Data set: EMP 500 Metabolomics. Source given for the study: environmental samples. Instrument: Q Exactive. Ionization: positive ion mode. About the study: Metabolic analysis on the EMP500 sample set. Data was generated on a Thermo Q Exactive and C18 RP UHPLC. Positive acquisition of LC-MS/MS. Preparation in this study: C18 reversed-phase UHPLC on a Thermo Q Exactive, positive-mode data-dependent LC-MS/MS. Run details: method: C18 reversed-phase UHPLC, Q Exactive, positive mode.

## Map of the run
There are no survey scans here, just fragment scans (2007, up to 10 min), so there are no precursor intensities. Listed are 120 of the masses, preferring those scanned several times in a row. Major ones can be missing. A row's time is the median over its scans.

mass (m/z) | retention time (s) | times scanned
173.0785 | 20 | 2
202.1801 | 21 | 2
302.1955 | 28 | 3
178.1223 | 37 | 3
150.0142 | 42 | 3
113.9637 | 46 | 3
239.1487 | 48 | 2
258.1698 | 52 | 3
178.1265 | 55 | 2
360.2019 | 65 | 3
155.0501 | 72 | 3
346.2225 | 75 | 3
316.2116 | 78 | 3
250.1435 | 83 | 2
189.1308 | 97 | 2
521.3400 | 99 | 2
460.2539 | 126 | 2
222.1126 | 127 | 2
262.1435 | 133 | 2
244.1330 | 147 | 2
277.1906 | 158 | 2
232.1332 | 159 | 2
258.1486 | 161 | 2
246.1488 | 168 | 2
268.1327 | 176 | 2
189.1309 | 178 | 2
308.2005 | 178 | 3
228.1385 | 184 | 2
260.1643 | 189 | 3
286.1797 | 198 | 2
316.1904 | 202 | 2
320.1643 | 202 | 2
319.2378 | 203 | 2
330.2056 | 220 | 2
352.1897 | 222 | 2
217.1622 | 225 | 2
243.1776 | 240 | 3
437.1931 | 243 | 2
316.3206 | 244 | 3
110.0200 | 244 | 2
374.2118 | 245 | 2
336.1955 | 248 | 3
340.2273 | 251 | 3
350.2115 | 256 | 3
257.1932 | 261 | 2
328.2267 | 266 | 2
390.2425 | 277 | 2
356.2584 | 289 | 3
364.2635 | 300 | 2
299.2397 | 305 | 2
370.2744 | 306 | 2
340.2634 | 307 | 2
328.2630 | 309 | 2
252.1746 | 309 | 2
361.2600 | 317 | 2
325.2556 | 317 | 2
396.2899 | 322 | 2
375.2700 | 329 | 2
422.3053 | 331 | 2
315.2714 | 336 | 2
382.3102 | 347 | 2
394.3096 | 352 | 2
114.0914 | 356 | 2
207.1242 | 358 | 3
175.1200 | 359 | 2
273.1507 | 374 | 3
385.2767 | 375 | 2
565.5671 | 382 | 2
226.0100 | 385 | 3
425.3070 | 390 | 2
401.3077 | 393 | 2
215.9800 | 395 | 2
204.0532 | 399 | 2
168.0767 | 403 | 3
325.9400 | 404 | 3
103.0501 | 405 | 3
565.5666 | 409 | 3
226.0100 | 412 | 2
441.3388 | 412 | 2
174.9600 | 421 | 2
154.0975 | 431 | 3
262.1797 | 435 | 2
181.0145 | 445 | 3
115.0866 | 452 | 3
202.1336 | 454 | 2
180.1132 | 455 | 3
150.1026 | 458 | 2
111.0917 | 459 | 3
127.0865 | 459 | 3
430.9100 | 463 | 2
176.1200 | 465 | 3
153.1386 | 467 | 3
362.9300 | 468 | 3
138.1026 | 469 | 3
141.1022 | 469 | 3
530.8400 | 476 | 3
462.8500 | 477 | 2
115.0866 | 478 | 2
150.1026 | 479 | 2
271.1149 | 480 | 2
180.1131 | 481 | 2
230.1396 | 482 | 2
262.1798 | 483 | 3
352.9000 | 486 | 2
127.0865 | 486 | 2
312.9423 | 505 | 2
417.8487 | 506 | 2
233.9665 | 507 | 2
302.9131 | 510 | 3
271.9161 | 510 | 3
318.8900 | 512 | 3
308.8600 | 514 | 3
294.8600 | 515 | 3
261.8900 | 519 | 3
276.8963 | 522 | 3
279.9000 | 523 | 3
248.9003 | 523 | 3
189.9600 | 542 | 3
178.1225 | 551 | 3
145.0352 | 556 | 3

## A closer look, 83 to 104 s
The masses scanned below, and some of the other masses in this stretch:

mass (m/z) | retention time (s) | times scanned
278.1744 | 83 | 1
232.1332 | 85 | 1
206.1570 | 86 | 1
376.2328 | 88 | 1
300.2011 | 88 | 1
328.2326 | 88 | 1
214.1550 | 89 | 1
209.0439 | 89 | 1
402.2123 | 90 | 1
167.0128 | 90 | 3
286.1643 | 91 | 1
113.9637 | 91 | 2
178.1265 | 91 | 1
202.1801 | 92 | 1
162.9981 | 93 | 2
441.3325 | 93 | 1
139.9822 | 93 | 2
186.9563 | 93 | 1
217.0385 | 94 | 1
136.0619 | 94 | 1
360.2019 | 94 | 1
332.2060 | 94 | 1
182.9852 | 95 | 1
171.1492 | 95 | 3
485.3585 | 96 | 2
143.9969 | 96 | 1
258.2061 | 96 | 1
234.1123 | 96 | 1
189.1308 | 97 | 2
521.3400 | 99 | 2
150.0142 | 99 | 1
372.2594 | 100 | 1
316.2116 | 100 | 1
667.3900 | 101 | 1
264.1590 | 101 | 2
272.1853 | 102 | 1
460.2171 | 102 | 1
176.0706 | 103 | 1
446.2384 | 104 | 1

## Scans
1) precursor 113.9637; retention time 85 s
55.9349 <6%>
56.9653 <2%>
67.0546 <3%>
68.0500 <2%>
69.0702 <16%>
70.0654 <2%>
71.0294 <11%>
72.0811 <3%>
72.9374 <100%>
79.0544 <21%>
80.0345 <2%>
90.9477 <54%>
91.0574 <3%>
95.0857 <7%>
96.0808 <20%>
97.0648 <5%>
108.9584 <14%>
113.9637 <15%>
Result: Probably not a sample metabolite as such: iron adduct ion, FeC2H4NO+. Estimated probability 0.97.

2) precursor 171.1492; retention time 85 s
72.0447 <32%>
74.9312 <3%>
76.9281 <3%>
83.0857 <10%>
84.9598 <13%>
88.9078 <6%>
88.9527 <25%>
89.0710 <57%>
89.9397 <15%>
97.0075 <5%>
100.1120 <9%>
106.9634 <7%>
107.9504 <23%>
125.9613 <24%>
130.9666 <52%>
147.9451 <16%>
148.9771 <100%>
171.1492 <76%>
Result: Ion formula probably C9H19N2O+. Some main peaks are unassigned, so the spectrum may be mixed.

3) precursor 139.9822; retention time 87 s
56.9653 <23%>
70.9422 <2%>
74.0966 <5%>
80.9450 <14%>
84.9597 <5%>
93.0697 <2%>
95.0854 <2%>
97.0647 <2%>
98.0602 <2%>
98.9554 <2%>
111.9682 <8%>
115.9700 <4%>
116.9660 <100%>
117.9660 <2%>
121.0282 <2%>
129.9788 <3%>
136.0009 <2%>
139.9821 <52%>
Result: Reads as inorganic or metal-containing ion. Estimated probability 0.80.

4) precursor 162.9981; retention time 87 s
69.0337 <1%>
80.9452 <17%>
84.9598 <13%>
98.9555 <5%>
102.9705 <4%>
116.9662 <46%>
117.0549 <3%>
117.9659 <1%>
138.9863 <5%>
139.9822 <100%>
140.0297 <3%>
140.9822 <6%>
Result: Reads as inorganic or metal-containing ion. Estimated probability 0.80.

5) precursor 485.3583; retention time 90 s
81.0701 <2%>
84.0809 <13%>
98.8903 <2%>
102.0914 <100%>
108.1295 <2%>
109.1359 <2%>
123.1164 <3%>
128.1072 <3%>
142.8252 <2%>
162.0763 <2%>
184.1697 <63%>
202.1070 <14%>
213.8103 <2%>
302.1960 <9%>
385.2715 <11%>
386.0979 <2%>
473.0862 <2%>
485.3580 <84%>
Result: Ion C26H49N2O6+, likely [M+H]+ of C26H48N2O6; structure open. Estimated probability 0.97. Class: Piperidines.
Peak assignments:
- m/z 84.0809 C5H10N+
- m/z 102.0914 C5H12NO+
- m/z 184.1697 C11H22NO+
- m/z 202.1070 C9H16NO4+
- m/z 302.1960 C15H28NO5+
- m/z 385.2715 C20H37N2O5+
- m/z 485.3580 C26H49N2O6+ (precursor)
Chance of each structure for C26H48N2O6 [M+H]+:
- CC1(C)CC(OC(=O)CCC(=O)OC2CC(C)(C)N(CCO)C(C)(C)C2)CC(C)(C)N1CCO: 49%
- CCON1C(C)(C)CC(OC(=O)CCC(=O)OC2CC(C)(C)N(OCC)C(C)(C)C2)CC1(C)C: 5%
- something else: 46%

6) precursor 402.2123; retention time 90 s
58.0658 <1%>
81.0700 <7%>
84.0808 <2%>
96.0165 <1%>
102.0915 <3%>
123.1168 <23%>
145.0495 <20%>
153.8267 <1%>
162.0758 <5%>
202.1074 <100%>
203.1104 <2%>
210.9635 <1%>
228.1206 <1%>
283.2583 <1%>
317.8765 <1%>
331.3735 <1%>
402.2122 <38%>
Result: Ion C19H32NO8+, likely [M+H]+ of C19H31NO8; structure open. Estimated probability 0.98. Class: Carboxylic acids and derivatives.
Peak assignments:
- m/z 81.0700 C6H9+
- m/z 123.1168 C9H15+
- m/z 145.0495 C6H9O4+
- m/z 162.0758 C6H12NO4+
- m/z 202.1074 C9H16NO4+
- m/z 402.2122 C19H32NO8+ (precursor)
Chance of each structure for C19H31NO8 [M+H]+:
- CC1(C)CC(OC(=O)CCC(=O)O)CC(C)(C)N1CCOC(=O)CCC(=O)O (in silico): 22%
- something else: 78%

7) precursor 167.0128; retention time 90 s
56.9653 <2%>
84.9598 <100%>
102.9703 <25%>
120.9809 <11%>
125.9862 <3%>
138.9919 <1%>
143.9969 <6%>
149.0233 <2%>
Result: Reads as inorganic or metal-containing ion. Estimated probability 0.80.

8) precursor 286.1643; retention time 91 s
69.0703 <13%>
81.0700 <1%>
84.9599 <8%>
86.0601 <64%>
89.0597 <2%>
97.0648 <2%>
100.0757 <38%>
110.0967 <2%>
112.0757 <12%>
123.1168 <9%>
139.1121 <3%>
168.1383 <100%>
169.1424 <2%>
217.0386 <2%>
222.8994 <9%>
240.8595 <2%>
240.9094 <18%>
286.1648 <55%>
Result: Fragments with one fitting formula: 168.1383 C10H18NO+, 123.1168 C9H15+, 112.0757 C6H10NO+, 100.0757 C5H10NO+, 86.0601 C4H8NO+, 69.0703 C5H9+. Candidate ion formulas, none certain: C14H24NO5+, score 0.35. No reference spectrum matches.

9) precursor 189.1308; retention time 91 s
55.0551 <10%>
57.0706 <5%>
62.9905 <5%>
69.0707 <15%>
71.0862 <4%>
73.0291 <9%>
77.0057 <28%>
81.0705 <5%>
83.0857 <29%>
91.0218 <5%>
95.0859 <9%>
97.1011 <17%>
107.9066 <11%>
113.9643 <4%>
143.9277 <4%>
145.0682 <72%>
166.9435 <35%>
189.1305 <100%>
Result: Ion C10H21OS+, likely [M+H]+ of C10H20OS; structure open. Estimated probability 0.85.
Peak assignments:
- m/z 55.0551 C4H7+
- m/z 57.0706 C4H9+
- m/z 62.9905 CH3OS+
- m/z 69.0707 C5H9+
- m/z 71.0862 C5H11+
- m/z 77.0057 C2H5OS+
- m/z 81.0705 C6H9+
- m/z 83.0857 C6H11+
- m/z 91.0218 C3H7OS+ (C7H14 lost)
- m/z 95.0859 C7H11+
- m/z 97.1011 C7H13+ (C3H8OS lost)
- m/z 145.0682 C7H13OS+ (C3H8 lost)
- m/z 189.1305 C10H21OS+ (precursor)

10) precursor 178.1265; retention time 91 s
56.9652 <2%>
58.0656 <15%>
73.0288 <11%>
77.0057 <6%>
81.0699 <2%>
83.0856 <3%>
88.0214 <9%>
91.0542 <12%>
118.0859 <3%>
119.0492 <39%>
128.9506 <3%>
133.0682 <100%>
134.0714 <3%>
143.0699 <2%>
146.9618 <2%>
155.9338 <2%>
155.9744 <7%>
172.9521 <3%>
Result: Losses from the precursor: C2H7N to 133.0682. Fragments with one fitting formula: 58.0656 C3H8N+. Formula: undetermined. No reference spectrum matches.

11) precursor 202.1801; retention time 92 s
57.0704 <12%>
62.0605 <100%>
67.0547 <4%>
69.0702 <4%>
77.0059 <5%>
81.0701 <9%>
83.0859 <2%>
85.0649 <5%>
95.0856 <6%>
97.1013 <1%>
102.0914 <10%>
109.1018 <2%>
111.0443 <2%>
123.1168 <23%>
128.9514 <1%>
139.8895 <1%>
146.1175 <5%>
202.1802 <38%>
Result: Likely 4-Hydroxy-1-(2-hydroxyethyl)-2,2,6,6-tetramethylpiperidine, CC1(C)CC(O)CC(C)(C)N1CCO (C11H23NO2, [M+H]+). Estimated probability 0.85.
Peak assignments:
- m/z 57.0704 C4H9+
- m/z 62.0605 C2H8NO+
- m/z 67.0547 C5H7+
- m/z 81.0701 C6H9+
- m/z 85.0649 C5H9O+
- m/z 95.0856 C7H11+
- m/z 102.0914 C5H12NO+
- m/z 123.1168 C9H15+
- m/z 146.1175 C7H16NO2+ (C4H8 lost)
- m/z 202.1802 C11H24NO2+ (precursor)
Chance of each structure for C11H23NO2 [M+H]+:
- 4-Hydroxy-1-(2-hydroxyethyl)-2,2,6,6-tetramethylpiperidine, CC1(C)CC(O)CC(C)(C)N1CCO: 85%
- something else: 15%

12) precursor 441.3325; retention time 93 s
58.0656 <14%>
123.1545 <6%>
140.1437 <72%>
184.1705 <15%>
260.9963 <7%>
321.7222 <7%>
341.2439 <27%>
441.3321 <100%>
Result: Ion C24H45N2O5+, likely [M+H]+ of C24H44N2O5; structure open. Estimated probability 0.97.
Peak assignments:
- m/z 58.0656 C3H8N+
- m/z 140.1437 C9H18N+
- m/z 184.1705 C11H22NO+
- m/z 341.2439 C18H33N2O4+
- m/z 441.3321 C24H45N2O5+ (precursor)

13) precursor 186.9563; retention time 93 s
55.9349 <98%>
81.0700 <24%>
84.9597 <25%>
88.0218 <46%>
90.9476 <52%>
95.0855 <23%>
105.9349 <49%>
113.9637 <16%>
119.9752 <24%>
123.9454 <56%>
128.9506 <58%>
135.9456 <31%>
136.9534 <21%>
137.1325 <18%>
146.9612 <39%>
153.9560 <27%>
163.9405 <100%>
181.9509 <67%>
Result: Reads as inorganic or metal-containing ion. Estimated probability 0.80.

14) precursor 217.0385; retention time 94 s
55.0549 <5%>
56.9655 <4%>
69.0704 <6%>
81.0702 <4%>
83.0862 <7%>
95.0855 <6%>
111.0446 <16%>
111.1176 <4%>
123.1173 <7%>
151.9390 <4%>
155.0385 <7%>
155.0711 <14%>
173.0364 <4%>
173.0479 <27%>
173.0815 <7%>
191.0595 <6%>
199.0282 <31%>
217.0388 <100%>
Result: Losses from the precursor: H2O to 199.0282, CO2 to 173.0479. Fragments with one fitting formula: 111.0446 C6H7O2+, 81.0702 C6H9+, 69.0704 C5H9+, 55.0549 C4H7+. Formula: undetermined. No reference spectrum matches.

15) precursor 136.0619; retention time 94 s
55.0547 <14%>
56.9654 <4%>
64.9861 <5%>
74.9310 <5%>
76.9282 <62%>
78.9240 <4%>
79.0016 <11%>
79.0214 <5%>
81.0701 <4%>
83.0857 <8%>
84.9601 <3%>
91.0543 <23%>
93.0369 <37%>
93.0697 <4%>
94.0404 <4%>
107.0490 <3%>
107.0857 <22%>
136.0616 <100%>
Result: Ion formula probably C5H6N5+. This scan alone may not settle the call.

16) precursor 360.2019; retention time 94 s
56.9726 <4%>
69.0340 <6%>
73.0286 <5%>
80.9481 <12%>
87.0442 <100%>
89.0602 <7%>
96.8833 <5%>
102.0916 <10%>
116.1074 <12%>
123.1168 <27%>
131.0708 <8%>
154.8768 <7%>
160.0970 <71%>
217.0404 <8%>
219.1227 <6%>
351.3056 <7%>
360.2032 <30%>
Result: Ion formula probably C17H30NO7+. Estimated probability 0.69.
Peak assignments:
- m/z 69.0340 C4H5O+
- m/z 73.0286 C3H5O2+
- m/z 87.0442 C4H7O2+
- m/z 89.0602 C4H9O2+
- m/z 102.0916 C5H12NO+
- m/z 116.1074 C6H14NO+
- m/z 123.1168 C9H15+
- m/z 131.0708 C6H11O3+
- m/z 160.0970 C7H14NO3+
- m/z 219.1227 C10H19O5+
- m/z 360.2032 C17H30NO7+ (precursor)
Chance of each structure for C17H29NO7 [M+H]+:
- C=C(COC(=O)CCCO)N(C(=O)OC(C)(C)C)C(=O)OC(C)(C)C: 30%
- something else: 70%

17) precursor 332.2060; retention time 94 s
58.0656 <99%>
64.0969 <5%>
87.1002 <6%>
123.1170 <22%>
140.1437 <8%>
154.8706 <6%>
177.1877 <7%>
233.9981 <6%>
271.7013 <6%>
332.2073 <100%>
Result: Fragments with one fitting formula: 140.1437 C9H18N+, 123.1170 C9H15+, 58.0656 C3H8N+. Candidate ion formulas, none certain: C16H30NO6+, score 0.38. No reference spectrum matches.

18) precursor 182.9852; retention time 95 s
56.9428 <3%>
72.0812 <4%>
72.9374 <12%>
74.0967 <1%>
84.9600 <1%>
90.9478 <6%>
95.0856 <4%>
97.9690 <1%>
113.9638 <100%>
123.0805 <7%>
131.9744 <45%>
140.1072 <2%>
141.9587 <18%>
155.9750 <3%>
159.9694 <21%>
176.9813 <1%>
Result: Reads as inorganic or metal-containing ion. Estimated probability 0.80.

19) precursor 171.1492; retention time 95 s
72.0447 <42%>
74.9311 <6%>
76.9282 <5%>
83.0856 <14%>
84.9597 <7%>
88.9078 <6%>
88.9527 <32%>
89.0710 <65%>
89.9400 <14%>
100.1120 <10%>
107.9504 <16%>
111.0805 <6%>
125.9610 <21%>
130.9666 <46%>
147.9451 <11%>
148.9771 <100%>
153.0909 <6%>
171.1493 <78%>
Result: Ion formula probably C9H19N2O+. Some main peaks are unassigned, so the spectrum may be mixed.

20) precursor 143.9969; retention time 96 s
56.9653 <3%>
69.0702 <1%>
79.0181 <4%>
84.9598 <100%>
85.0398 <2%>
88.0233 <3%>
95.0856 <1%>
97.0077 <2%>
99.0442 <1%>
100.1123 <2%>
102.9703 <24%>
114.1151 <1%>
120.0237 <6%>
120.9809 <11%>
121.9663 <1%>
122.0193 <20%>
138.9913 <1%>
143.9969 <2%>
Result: Reads as inorganic or metal-containing ion. Estimated probability 0.80.

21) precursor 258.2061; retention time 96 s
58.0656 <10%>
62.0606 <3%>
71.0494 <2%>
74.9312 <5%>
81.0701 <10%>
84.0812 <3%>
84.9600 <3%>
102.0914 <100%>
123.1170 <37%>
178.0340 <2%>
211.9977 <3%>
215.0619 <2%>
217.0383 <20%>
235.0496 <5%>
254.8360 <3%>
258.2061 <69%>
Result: The ion is C14H28NO3+. This scan alone may not settle the call. Estimated probability 0.95.
Peak assignments:
- m/z 58.0656 C3H8N+
- m/z 81.0701 C6H9+
- m/z 102.0914 C5H12NO+
- m/z 123.1170 C9H15+
- m/z 258.2061 C14H28NO3+ (precursor)

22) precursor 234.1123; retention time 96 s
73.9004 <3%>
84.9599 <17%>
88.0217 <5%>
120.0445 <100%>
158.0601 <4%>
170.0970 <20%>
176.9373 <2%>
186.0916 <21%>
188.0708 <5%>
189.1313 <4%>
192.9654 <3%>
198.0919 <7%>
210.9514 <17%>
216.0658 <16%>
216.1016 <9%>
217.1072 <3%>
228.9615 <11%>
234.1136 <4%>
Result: The ion is C13H16NO3+. Estimated probability 0.94.
Peak assignments:
- m/z 120.0445 C7H6NO+
- m/z 158.0601 C10H8NO+ (C3H8O2 lost)
- m/z 170.0970 C12H12N+ (CH2O2 + H2O lost)
- m/z 186.0916 C12H12NO+ (CH4O2 lost)
- m/z 188.0708 C11H10NO2+ (C2H6O lost)
- m/z 198.0919 C13H12NO+ (2 H2O lost)
- m/z 216.1016 C13H14NO2+ (H2O lost)
- m/z 234.1136 C13H16NO3+ (precursor)

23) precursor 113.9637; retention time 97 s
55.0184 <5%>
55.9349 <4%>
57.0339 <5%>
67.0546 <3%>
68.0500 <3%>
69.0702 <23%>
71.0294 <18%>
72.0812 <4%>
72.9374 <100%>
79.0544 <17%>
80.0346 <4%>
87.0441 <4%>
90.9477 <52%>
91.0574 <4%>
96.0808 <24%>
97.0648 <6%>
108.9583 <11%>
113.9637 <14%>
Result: Probably not a sample metabolite as such: iron adduct ion, FeC2H4NO+. Estimated probability 0.97.

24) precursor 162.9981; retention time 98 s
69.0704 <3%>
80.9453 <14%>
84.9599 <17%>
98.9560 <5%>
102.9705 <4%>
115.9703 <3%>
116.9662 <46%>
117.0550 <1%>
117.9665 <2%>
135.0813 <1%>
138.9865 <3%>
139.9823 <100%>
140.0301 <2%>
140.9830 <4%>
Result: Reads as inorganic or metal-containing ion. Estimated probability 0.80.

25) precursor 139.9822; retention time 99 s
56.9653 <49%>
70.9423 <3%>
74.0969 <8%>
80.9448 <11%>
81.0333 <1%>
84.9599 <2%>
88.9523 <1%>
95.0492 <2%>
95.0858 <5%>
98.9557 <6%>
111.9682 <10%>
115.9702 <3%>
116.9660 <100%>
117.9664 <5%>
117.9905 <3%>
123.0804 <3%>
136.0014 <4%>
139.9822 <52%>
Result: Reads as inorganic or metal-containing ion. This scan alone may not settle the call. Estimated probability 0.78.

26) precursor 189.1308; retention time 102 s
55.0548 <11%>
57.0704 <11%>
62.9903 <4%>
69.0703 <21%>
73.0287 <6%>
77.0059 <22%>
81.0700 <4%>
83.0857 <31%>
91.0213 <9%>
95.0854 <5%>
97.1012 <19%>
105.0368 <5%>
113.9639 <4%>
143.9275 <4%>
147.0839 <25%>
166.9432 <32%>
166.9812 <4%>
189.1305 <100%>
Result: Ion C10H21OS+, likely [M+H]+ of C10H20OS; structure open. Estimated probability 0.71.
Peak assignments:
- m/z 55.0548 C4H7+
- m/z 57.0704 C4H9+
- m/z 62.9903 CH3OS+
- m/z 69.0703 C5H9+
- m/z 77.0059 C2H5OS+
- m/z 81.0700 C6H9+
- m/z 83.0857 C6H11+
- m/z 91.0213 C3H7OS+ (C7H14 lost)
- m/z 95.0854 C7H11+
- m/z 97.1012 C7H13+ (C3H8OS lost)
- m/z 105.0368 C4H9OS+ (C6H12 lost)
- m/z 147.0839 C7H15OS+ (C3H6 lost)
- m/z 189.1305 C10H21OS+ (precursor)

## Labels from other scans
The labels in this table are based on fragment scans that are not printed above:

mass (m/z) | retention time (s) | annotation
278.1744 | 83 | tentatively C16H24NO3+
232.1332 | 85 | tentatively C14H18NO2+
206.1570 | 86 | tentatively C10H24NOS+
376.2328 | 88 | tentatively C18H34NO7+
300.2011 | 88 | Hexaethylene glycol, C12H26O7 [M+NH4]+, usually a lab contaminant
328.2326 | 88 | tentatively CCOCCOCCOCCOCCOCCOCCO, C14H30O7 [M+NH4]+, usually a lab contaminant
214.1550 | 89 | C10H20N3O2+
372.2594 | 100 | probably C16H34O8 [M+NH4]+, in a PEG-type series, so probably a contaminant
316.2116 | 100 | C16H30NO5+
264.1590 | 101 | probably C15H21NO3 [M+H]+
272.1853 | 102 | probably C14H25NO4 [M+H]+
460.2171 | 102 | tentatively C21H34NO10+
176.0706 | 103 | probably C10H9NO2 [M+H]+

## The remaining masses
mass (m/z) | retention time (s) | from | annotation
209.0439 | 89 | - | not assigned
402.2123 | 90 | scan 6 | probably C19H31NO8 [M+H]+
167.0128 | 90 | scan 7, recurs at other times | probably an inorganic or metal-containing ion (perhaps background, or a peak's tail)
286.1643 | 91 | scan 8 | not assigned
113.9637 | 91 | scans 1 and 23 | probably an iron adduct ion
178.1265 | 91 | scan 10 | not assigned
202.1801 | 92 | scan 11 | likely 4-Hydroxy-1-(2-hydroxyethyl)-2,2,6,6-tetramethylpiperidine, C11H23NO2 [M+H]+, usually a lab contaminant
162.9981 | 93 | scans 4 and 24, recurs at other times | probably an inorganic or metal-containing ion (perhaps background, or a peak's tail)
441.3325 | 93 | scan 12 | probably C24H44N2O5 [M+H]+
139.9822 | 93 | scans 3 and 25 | probably an inorganic or metal-containing ion
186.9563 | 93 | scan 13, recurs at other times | probably an inorganic or metal-containing ion (perhaps background, or a peak's tail)
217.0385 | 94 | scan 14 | not assigned
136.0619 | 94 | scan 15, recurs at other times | tentatively C5H6N5+ (perhaps background, or a peak's tail)
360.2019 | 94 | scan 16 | tentatively C17H30NO7+
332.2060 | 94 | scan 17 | not assigned
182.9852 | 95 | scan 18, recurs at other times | probably an inorganic or metal-containing ion (perhaps background, or a peak's tail)
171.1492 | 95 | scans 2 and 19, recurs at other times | tentatively C9H19N2O+ (the spectrum may be mixed) (perhaps background, or a peak's tail)
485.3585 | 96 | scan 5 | probably C26H48N2O6 [M+H]+
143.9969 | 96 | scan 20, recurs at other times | probably an inorganic or metal-containing ion (perhaps background, or a peak's tail)
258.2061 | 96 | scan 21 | probably C14H28NO3+
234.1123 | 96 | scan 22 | C13H16NO3+
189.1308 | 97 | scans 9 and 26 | probably C10H20OS [M+H]+
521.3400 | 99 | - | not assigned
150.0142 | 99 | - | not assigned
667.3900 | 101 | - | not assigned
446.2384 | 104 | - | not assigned